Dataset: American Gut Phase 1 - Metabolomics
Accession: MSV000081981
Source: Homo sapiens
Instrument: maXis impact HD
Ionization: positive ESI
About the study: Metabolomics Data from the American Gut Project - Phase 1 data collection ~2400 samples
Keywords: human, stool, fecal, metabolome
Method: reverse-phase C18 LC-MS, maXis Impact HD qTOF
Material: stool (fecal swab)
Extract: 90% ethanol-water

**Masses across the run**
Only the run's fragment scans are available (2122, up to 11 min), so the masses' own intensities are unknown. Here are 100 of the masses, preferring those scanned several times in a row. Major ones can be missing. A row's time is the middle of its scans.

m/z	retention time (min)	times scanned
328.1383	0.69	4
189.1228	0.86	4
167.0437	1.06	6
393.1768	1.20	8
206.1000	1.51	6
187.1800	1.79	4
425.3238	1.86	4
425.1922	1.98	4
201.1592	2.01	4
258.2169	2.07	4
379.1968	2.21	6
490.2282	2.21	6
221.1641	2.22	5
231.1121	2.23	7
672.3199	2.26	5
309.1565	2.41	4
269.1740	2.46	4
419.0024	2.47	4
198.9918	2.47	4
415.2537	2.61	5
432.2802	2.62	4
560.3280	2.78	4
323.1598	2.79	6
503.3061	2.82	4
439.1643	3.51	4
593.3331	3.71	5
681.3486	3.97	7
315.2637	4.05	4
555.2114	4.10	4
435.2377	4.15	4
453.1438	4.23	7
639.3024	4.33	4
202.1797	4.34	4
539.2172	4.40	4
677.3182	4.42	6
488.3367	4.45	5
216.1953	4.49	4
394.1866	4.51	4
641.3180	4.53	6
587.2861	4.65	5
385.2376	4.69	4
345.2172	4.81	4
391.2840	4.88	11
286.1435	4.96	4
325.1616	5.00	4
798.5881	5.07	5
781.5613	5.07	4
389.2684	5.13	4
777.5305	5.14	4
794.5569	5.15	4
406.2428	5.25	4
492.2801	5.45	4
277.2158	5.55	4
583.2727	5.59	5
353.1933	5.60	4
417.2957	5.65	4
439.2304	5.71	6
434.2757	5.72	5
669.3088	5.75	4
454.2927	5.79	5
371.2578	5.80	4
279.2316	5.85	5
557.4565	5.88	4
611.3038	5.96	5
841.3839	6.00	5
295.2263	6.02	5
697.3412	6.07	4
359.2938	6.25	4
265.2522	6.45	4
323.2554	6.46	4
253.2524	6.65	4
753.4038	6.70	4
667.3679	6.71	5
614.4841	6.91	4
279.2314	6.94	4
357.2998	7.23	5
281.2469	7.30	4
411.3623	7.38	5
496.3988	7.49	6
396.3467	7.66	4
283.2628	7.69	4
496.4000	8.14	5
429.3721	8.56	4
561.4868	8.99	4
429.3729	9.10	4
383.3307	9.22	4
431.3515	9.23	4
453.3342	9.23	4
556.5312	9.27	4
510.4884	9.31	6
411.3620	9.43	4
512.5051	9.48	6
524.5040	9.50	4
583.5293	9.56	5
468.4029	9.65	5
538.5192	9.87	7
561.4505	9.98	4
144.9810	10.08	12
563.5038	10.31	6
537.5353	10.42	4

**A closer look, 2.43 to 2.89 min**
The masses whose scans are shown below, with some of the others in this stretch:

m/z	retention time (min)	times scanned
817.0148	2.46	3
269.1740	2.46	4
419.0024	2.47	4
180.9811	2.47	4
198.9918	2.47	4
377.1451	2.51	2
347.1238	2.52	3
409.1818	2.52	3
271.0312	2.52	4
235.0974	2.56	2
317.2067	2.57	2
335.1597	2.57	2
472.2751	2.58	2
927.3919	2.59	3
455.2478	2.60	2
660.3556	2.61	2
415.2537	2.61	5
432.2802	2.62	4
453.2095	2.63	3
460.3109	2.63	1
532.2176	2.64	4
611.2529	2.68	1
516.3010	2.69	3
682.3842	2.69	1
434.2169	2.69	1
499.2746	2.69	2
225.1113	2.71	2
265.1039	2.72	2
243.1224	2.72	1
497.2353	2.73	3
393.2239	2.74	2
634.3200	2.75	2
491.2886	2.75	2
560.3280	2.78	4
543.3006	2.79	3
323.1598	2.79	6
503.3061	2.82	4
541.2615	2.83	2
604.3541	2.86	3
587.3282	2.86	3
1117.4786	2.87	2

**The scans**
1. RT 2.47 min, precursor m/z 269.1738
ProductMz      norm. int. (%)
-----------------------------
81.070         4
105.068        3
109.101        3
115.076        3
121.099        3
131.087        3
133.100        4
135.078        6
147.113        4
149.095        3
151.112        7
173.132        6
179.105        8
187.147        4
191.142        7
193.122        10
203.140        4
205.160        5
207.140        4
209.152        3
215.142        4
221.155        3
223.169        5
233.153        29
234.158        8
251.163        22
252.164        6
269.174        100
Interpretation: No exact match. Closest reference: 14-Hydroxy-Parthenolide, C=C1C(=O)OC2C1CCC(CO)=CCCC1(C)OC21 ([M+H]+ 265.1434), shifted by +4.0313 (+H4). Likely C15H24O4, observed as [M+H]+. The link is tentative.
Annotated peaks:
m/z 81.070 C6H9+ (C9H16O4 lost)
m/z 109.101 C8H13+ (C7H12O4 lost)
m/z 133.100 C10H13+ (C5H12O4 lost)
m/z 151.112 C10H15O+ (C5H10O3 lost)
m/z 173.132 C13H17+
m/z 187.147 C14H19+
m/z 191.142 C13H19O+ (C2H6O3 lost)
m/z 193.122 C12H17O2+ (C3H8O2 lost)
m/z 209.152 C13H21O2+ (C2H4O2 lost)
m/z 215.142 C15H19O+ (3 H2O lost)
m/z 223.169 C14H23O2+ (CH2O2 lost)
m/z 233.153 C15H21O2+ (2 H2O lost)
m/z 251.163 C15H23O3+ (H2O lost)
m/z 269.174 C15H25O4+ precursor

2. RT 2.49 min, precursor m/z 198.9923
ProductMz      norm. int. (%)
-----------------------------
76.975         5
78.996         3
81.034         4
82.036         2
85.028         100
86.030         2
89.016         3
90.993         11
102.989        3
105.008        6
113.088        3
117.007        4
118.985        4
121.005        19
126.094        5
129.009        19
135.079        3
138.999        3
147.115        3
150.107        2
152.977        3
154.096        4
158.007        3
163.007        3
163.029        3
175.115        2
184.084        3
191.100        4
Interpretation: Composition C6H9Cl2O3+; not identified further. May be an in-source fragment.
Annotated peaks:
m/z 81.034 C5H5O+
m/z 85.028 C4H5O2+ (C2H4Cl2O lost)
m/z 90.993 C3H4ClO+ (C3H5ClO2 lost)
m/z 121.005 C4H6ClO2+ (C2H3ClO lost)
m/z 129.009 C6H6ClO+

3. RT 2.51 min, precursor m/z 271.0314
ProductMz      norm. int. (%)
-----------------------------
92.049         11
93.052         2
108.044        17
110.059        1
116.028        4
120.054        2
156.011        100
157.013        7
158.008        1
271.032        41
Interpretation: sulfamethizole, C9H10N4O2S2, [M+H]+, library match (level 2). SMILES Cc1nnc(NS(=O)(=O)c2ccc(N)cc2)s1. Compound class: Benzenoids / Benzene and substituted derivatives.
Annotated peaks:
m/z 92.049 C6H6N+ from *c1ccc(N)cc1
m/z 108.044 C6H6NO+ (C3H5N3OS2 lost)
m/z 116.028 C3H6N3S+ (C6H5NO2S lost)
m/z 156.011 C6H6NO2S+ from *S(=O)(=O)c1ccc(N)cc1
m/z 158.008 C6H8NS2+ (C3H3N3O2 lost)
m/z 271.032 C9H11N4O2S2+ precursor

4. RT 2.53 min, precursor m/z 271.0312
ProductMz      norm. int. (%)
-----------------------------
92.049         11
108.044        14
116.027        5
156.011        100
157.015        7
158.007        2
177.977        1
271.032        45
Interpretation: sulfamethizole, C9H10N4O2S2, [M+H]+, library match (level 2). SMILES Cc1nnc(NS(=O)(=O)c2ccc(N)cc2)s1. Compound class: Benzenoids > Benzene and substituted derivatives.
Annotated peaks:
m/z 92.049 C6H6N+ from *c1ccc(N)cc1
m/z 108.044 C6H6NO+ (C3H5N3OS2 lost)
m/z 116.027 C3H6N3S+ (C6H5NO2S lost)
m/z 156.011 C6H6NO2S+ from *S(=O)(=O)c1ccc(N)cc1
m/z 271.032 C9H11N4O2S2+ precursor

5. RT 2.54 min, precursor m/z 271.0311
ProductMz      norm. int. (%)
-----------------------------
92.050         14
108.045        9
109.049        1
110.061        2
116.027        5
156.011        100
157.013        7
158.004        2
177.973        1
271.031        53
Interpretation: sulfamethizole, C9H10N4O2S2, [M+H]+, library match (level 2). SMILES Cc1nnc(NS(=O)(=O)c2ccc(N)cc2)s1 A positional isomer or stereoisomer could give the same spectrum. (Benzenoids / Benzene and substituted derivatives).
Annotated peaks:
m/z 92.050 C6H6N+ from *c1ccc(N)cc1
m/z 108.045 C6H6NO+ (C3H5N3OS2 lost)
m/z 116.027 C3H6N3S+ (C6H5NO2S lost)
m/z 156.011 C6H6NO2S+ from *S(=O)(=O)c1ccc(N)cc1
m/z 271.031 C9H11N4O2S2+ precursor

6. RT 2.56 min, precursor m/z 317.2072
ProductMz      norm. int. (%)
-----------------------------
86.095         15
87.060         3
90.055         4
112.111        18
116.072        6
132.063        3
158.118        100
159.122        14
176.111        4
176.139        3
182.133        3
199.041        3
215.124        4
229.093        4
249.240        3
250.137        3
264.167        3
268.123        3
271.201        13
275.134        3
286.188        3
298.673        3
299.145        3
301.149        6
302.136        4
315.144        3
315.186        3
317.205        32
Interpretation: Ion C15H29N2O5+, likely [M+H]+ of C15H28N2O5; structure open. Likely class: Carboxylic acids and derivatives.
Chance of each structure for C15H28N2O5 [M+H]+:
CC(C)CC(NC(=O)C(C)NC(CC(C)C)C(=O)O)C(=O)O (in silico), p=0.09
CCC(C)C(NC(=O)C(C)NC(CC(C)C)C(=O)O)C(=O)O (in silico), p=0.04
other, p=0.87
Annotated peaks:
m/z 86.095 C5H12N+
m/z 90.055 C3H8NO2+
m/z 112.111 C7H14N+
m/z 158.118 C8H16NO2+ (C7H13NO3 lost)
m/z 271.201 C14H27N2O3+ (CH2O2 lost)
m/z 317.205 C15H29N2O5+ precursor

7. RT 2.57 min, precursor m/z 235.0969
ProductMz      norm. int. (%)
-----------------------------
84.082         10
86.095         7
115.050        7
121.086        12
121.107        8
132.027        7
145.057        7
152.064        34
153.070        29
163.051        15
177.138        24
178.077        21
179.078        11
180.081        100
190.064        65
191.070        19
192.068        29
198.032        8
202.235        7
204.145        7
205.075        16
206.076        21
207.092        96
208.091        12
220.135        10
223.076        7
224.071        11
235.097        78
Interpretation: Ion C14H11N4+, likely [M+H]+ of C14H10N4; structure open.

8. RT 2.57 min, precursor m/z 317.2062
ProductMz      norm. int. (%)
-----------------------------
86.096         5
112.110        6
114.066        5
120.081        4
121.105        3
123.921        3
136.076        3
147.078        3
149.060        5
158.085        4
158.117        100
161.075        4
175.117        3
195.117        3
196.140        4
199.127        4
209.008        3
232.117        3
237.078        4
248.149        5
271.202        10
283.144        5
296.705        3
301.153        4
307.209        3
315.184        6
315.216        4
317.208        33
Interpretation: Ion C15H29N2O5+, likely [M+H]+ of C15H28N2O5; structure open. Likely class: Carboxylic acids and derivatives.
Chance of each structure for C15H28N2O5 [M+H]+:
CCC(C)C(NC(C)C(=O)NC(CC(C)C)C(=O)O)C(=O)O (in silico), p=0.05
CCC(C)C(NC(=O)C(NC(=O)C(C)O)C(C)CC)C(=O)O (in silico), p=0.04
CCC(C)C(NC(=O)C(C)NC(CC(C)C)C(=O)O)C(=O)O (in silico), p=0.03
other, p=0.88
Annotated peaks:
m/z 86.096 C5H12N+
m/z 149.060 C9H9O2+
m/z 158.117 C8H16NO2+ (C7H13NO3 lost)
m/z 248.149 C11H22NO5+ (C4H7N lost)
m/z 271.202 C14H27N2O3+ (CH2O2 lost)
m/z 317.208 C15H29N2O5+ precursor

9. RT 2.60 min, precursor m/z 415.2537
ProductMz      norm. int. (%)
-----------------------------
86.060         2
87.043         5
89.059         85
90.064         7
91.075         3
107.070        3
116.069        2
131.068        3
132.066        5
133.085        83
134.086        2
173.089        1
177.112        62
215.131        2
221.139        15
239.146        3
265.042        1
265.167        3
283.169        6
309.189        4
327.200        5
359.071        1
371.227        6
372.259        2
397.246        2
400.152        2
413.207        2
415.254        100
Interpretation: Nonaethylene glycol, C18H38O10, [M+H]+, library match (level 2). SMILES OCCOCCOCCOCCOCCOCCOCCOCCOCCO.
Annotated peaks:
m/z 87.043 C4H7O2+
m/z 89.059 C4H9O2+ from *CCOCCO
m/z 91.075 C4H11O2+ from *CCOCCO
m/z 107.070 C4H11O3+ from *OCCOCCO
m/z 133.085 C6H13O3+ from *CCOCCOCCO
m/z 177.112 C8H17O4+ from *CCOCCOCCOCCO
m/z 221.139 C10H21O5+ from *CCOCCOCCOCCOCCO
m/z 309.189 C14H29O7+ from *CCOCCOCCOCCOCCOCCOCCO
m/z 327.200 C14H31O8+ from *OCCOCCOCCOCCOCCOCCOCCO
m/z 371.227 C16H35O9+ (C2H4O lost)
m/z 415.254 C18H39O10+ precursor

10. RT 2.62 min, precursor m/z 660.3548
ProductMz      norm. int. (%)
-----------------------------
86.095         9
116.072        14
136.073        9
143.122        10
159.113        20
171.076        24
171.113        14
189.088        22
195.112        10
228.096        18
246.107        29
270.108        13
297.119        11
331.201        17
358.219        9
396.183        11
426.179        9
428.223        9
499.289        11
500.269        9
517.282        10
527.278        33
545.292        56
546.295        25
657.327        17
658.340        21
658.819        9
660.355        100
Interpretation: Tentative composition C28H50N7O11+. The call may need more than this one scan.
Annotated peaks:
m/z 86.095 C5H12N+
m/z 159.113 C7H15N2O2+
m/z 171.076 C7H11N2O3+
m/z 171.113 C8H15N2O2+
m/z 195.112 C10H15N2O2+
m/z 246.107 C9H16N3O5+
m/z 331.201 C19H27N2O3+
m/z 426.179 C14H28N5O10+
m/z 660.355 C28H50N7O11+ precursor

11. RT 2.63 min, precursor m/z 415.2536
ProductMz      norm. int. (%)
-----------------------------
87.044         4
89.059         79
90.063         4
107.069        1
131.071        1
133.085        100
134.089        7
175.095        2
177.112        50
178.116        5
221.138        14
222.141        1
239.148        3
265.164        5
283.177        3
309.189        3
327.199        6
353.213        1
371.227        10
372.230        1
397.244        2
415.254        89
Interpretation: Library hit: Nonaethylene glycol; C18H38O10; [M+H]+; OCCOCCOCCOCCOCCOCCOCCOCCOCCO. (Organic oxygen compounds / Organooxygen compounds).
Annotated peaks:
m/z 87.044 C4H7O2+
m/z 89.059 C4H9O2+ from *CCOCCO
m/z 131.071 C6H11O3+
m/z 133.085 C6H13O3+ from *CCOCCOCCO
m/z 175.095 C8H15O4+
m/z 177.112 C8H17O4+ from *CCOCCOCCOCCO
m/z 221.138 C10H21O5+ from *CCOCCOCCOCCOCCO
m/z 239.148 C10H23O6+ from *OCCOCCOCCOCCOCCO
m/z 265.164 C12H25O6+ from *CCOCCOCCOCCOCCOCCO
m/z 309.189 C14H29O7+ from *CCOCCOCCOCCOCCOCCOCCO
m/z 327.199 C14H31O8+ from *OCCOCCOCCOCCOCCOCCOCCO
m/z 371.227 C16H35O9+ (C2H4O lost)
m/z 397.244 C18H37O9+ (H2O lost)
m/z 415.254 C18H39O10+ precursor

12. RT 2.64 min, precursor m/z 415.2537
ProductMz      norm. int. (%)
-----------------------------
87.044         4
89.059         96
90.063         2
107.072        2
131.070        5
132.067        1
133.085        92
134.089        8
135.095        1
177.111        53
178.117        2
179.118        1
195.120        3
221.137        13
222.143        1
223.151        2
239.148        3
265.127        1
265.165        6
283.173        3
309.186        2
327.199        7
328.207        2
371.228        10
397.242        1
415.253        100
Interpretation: [M+H]+ of Nonaethylene glycol (C18H38O10); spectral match. OCCOCCOCCOCCOCCOCCOCCOCCOCCO. Class: Organooxygen compounds.
Annotated peaks:
m/z 87.044 C4H7O2+
m/z 89.059 C4H9O2+ from *CCOCCO
m/z 131.070 C6H11O3+
m/z 133.085 C6H13O3+ from *CCOCCOCCO
m/z 177.111 C8H17O4+ from *CCOCCOCCOCCO
m/z 221.137 C10H21O5+ from *CCOCCOCCOCCOCCO
m/z 239.148 C10H23O6+ from *OCCOCCOCCOCCOCCO
m/z 265.165 C12H25O6+ from *CCOCCOCCOCCOCCOCCO
m/z 283.173 C12H27O7+ from *OCCOCCOCCOCCOCCOCCO
m/z 327.199 C14H31O8+ from *OCCOCCOCCOCCOCCOCCOCCO
m/z 371.228 C16H35O9+ (C2H4O lost)
m/z 397.242 C18H37O9+ (H2O lost)
m/z 415.253 C18H39O10+ precursor

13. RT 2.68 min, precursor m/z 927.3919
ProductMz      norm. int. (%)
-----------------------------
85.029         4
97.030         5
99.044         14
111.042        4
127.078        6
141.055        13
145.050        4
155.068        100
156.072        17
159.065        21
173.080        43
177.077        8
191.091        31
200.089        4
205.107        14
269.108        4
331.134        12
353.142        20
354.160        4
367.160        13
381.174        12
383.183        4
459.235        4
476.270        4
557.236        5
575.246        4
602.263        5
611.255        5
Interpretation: Tentatively Fluocinolone acetonide, CC1(C)OC2CC3C4CC(F)C5=CC(=O)C=CC5(C)C4(F)C(O)CC3(C)C2(C(=O)CO)O1 or a related isomer (C24H30F2O6, [2M+Na]+). This ion alone may not settle the call.
Annotated peaks:
m/z 97.030 C2H6FO3+
m/z 99.044 C5H7O2+
m/z 145.050 C6H9O4+
m/z 159.065 C7H11O4+
m/z 173.080 C8H13O4+
m/z 191.091 C8H15O5+
m/z 205.107 C9H17O5+
m/z 367.160 C15H27O10+

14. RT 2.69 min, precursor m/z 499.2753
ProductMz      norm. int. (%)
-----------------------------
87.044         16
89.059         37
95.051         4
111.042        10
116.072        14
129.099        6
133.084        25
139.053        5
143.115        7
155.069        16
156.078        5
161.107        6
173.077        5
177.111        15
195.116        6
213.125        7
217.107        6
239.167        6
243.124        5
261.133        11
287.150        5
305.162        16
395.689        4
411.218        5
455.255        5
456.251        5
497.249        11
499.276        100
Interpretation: Small ions: 161.107 C10H13N2+, 89.059 C4H9O2+, 87.044 C4H7O2+. Possible markers: 89.059 (polyethylene glycol unit). Formula: undetermined. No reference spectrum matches.

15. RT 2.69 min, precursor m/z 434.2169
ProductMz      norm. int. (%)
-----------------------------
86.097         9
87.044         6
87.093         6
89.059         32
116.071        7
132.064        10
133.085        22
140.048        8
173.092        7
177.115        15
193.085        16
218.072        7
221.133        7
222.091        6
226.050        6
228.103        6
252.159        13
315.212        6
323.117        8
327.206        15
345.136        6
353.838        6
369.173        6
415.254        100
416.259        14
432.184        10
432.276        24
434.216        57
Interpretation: Small ions: 132.064 C5H10NO3+, 116.071 C5H10NO2+, 89.059 C4H9O2+, 87.093 C4H11N2+, 87.044 C4H7O2+. Possible markers: 89.059 (polyethylene glycol unit). Formula: undetermined. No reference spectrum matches.

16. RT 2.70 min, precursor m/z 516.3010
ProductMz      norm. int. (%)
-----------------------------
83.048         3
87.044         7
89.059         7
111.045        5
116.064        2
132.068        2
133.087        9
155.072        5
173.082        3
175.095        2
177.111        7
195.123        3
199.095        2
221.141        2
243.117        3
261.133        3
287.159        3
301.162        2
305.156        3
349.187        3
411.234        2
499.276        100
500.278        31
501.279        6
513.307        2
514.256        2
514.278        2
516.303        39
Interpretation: Ion C22H46NO12+, likely [M+NH4]+ of C22H42O12; structure open.
Chance of each structure for C22H42O12 [M+NH4]+:
OCCOCCOCCOCCOC1COC2C(OCCOCCOCCOCCO)COC12, p=0.46
O=C(CCCCC(=O)OCCOCCOCCOCCO)OCCOCCOCCOCCO, p=0.07
other, p=0.47
Annotated peaks:
m/z 87.044 C4H7O2+
m/z 89.059 C4H9O2+
m/z 111.045 C6H7O2+
m/z 177.111 C8H17O4+
m/z 499.276 C22H43O12+ (NH3 lost)
m/z 516.303 C22H46NO12+ precursor

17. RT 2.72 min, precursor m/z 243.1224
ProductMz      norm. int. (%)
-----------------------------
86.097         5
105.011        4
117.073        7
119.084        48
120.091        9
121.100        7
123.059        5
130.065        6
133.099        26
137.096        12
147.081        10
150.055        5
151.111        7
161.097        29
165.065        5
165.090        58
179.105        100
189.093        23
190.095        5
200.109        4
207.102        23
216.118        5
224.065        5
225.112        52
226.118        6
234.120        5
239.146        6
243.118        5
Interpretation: Ion C12H19O5+, likely [M+H]+ of C12H18O5; structure open.
Chance of each structure for C12H18O5 [M+H]+:
O=C(O)CCC12CCCCC1(O)OC(=O)CC2, p=0.10
O=C(O)CCC1(CCC(=O)O)CCCCC1=O, p=0.09
O=C(O)CCCCC1C(=O)CCC1CC(=O)O (in silico), p=0.07
CC1CCC(CC(=O)O)C(CCC(=O)O)C1=O, p=0.05
3-[3-(2-carboxyethyl)-2-oxocyclohexyl]propanoic acid, O=C(O)CCC1CCCC(CCC(=O)O)C1=O, p=0.04
other, p=0.65
Annotated peaks:
m/z 121.100 C9H13+ (C3H6O5 lost)
m/z 137.096 C9H13O+ (C3H6O4 lost)
m/z 147.081 C10H11O+
m/z 151.111 C10H15O+ (C2H4O4 lost)
m/z 161.097 C11H13O+
m/z 165.090 C10H13O2+ (C2H6O3 lost)
m/z 179.105 C11H15O2+ (CH2O2 + H2O lost)
m/z 207.102 C12H15O3+ (2 H2O lost)
m/z 225.112 C12H17O4+ (H2O lost)

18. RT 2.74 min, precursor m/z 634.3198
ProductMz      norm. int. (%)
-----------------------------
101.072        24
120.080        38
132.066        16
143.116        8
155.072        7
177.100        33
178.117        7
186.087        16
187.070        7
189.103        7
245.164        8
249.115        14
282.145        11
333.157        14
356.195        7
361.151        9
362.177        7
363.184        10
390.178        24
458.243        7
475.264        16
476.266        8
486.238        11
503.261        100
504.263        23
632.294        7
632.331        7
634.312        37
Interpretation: Small ions: 132.066 C5H10NO3+, 120.080 C8H10N+. Possible markers: 120.080 (phenylalanine immonium). Formula: undetermined. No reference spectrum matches.

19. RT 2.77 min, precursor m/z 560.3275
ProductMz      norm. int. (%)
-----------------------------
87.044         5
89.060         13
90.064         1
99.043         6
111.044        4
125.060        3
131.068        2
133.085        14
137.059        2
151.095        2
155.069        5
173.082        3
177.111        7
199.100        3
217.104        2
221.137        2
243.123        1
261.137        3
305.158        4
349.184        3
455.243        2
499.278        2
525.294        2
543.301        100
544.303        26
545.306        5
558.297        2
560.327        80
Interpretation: Ion C24H50NO13+, likely [M+NH4]+ of C24H46O13; structure open.
Annotated peaks:
m/z 87.044 C4H7O2+
m/z 89.060 C4H9O2+
m/z 99.043 C5H7O2+
m/z 111.044 C6H7O2+
m/z 133.085 C6H13O3+
m/z 155.069 C8H11O3+
m/z 177.111 C8H17O4+
m/z 543.301 C24H47O13+ (NH3 lost)
m/z 560.327 C24H50NO13+ precursor

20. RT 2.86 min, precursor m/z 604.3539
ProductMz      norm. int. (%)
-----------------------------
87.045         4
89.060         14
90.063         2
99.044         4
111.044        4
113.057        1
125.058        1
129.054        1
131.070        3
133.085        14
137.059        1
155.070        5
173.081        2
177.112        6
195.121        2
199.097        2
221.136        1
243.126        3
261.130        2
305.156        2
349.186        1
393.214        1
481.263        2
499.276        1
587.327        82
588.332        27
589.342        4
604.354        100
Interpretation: Ion C26H54NO14+, likely [M+NH4]+ of C26H50O14; structure open.
Chance of each structure for C26H50O14 [M+NH4]+:
OCCOCCOCCOCCOCCOC1COC2C(OCCOCCOCCOCCOCCO)COC12 (in silico), p=0.10
O=C(CCCCC(=O)OCCOCCOCCOCCOCCO)OCCOCCOCCOCCOCCO (in silico), p=0.04
other, p=0.86
Annotated peaks:
m/z 87.045 C4H7O2+
m/z 89.060 C4H9O2+
m/z 99.044 C5H7O2+
m/z 111.044 C6H7O2+
m/z 133.085 C6H13O3+
m/z 155.070 C8H11O3+
m/z 177.112 C8H17O4+
m/z 587.327 C26H51O14+ (NH3 lost)
m/z 604.354 C26H54NO14+ precursor

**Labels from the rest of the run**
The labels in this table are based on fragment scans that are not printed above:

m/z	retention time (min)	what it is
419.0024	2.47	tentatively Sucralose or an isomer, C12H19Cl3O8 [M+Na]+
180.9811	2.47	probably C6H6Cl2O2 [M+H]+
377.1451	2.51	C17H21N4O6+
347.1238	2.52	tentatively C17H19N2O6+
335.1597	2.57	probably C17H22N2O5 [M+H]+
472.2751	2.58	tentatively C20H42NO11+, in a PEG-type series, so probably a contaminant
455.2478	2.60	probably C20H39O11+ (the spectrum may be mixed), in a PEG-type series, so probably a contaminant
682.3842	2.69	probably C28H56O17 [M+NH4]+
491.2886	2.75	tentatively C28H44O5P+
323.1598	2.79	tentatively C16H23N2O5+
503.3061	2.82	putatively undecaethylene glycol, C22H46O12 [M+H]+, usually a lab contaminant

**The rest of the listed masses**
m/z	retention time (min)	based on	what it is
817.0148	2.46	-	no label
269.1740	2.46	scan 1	probably C15H24O4 [M+H]+
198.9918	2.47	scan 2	probably C6H9Cl2O3+
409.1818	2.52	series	probably a PEG-type polymer or detergent, in a series 44.026 Da apart in neutral mass
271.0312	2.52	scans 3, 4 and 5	putatively sulfamethizole, C9H10N4O2S2 [M+H]+, often an added standard
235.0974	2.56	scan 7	probably C14H10N4 [M+H]+
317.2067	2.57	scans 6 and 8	probably C15H28N2O5 [M+H]+
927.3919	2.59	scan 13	tentatively Fluocinolone acetonide or an isomer, C24H30F2O6 [2M+Na]+
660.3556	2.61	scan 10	tentatively C28H50N7O11+
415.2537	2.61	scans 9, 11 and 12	putatively Nonaethylene glycol, C18H38O10 [M+H]+, usually a lab contaminant
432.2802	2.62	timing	probably [M+NH4]+ of the molecule that gives 415.2537 (putatively Nonaethylene glycol), usually a lab contaminant
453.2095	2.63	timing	probably [M+K]+ of the molecule that gives 415.2537 (putatively Nonaethylene glycol), usually a lab contaminant
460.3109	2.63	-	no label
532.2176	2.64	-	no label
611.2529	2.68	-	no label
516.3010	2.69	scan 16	probably C22H42O12 [M+NH4]+, in a PEG-type series, so probably a contaminant
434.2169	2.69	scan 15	no label
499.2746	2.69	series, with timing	probably [M+H]+ of the molecule that gives 516.3010 (C22H42O12), in a PEG-type series, so probably a contaminant
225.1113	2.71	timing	probably [M+H-H2O]+ of the molecule that gives 243.1224 (C12H18O5)
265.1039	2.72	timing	probably [M+Na]+ of the molecule that gives 243.1224 (C12H18O5)
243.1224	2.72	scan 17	probably C12H18O5 [M+H]+
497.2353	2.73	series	probably a PEG-type polymer or detergent, in a series 44.026 Da apart in neutral mass
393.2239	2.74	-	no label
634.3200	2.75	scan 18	no label
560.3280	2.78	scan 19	probably C24H46O13 [M+NH4]+, in a PEG-type series, so probably a contaminant
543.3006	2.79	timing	probably [M+H]+ of the molecule that gives 560.3280 (C24H46O13), in a PEG-type series, so probably a contaminant
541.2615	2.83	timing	probably [M+K]+ of the molecule that gives 503.3061 (putatively undecaethylene glycol), usually a lab contaminant
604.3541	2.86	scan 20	probably C26H50O14 [M+NH4]+, in a PEG-type series, so probably a contaminant
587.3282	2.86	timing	probably [M+H]+ of the molecule that gives 604.3541 (C26H50O14), in a PEG-type series, so probably a contaminant
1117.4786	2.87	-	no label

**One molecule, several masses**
- At 2.61 min, 3 masses probably come from one molecule, putatively Nonaethylene glycol (C18H38O10), usually a lab contaminant: 415.2537 [M+H]+, 432.2802 [M+NH4]+ and 453.2095 [M+K]+.
- At 2.69 min, 2 masses probably come from one molecule, C22H42O12, in a PEG-type series, so probably a contaminant: 516.3010 [M+NH4]+ and 499.2746 [M+H]+.
- At 2.72 min, 3 masses probably come from one molecule, C12H18O5: 243.1224 [M+H]+, 265.1039 [M+Na]+ and 225.1113 [M+H-H2O]+.
- At 2.78 min, 2 masses probably come from one molecule, C24H46O13, in a PEG-type series, so probably a contaminant: 560.3280 [M+NH4]+ and 543.3006 [M+H]+.
- At 2.82 min, 2 masses probably come from one molecule, putatively undecaethylene glycol (C22H46O12), usually a lab contaminant: 503.3061 [M+H]+ and 541.2615 [M+K]+.
- At 2.86 min, 2 masses probably come from one molecule, C26H50O14, in a PEG-type series, so probably a contaminant: 604.3541 [M+NH4]+ and 587.3282 [M+H]+.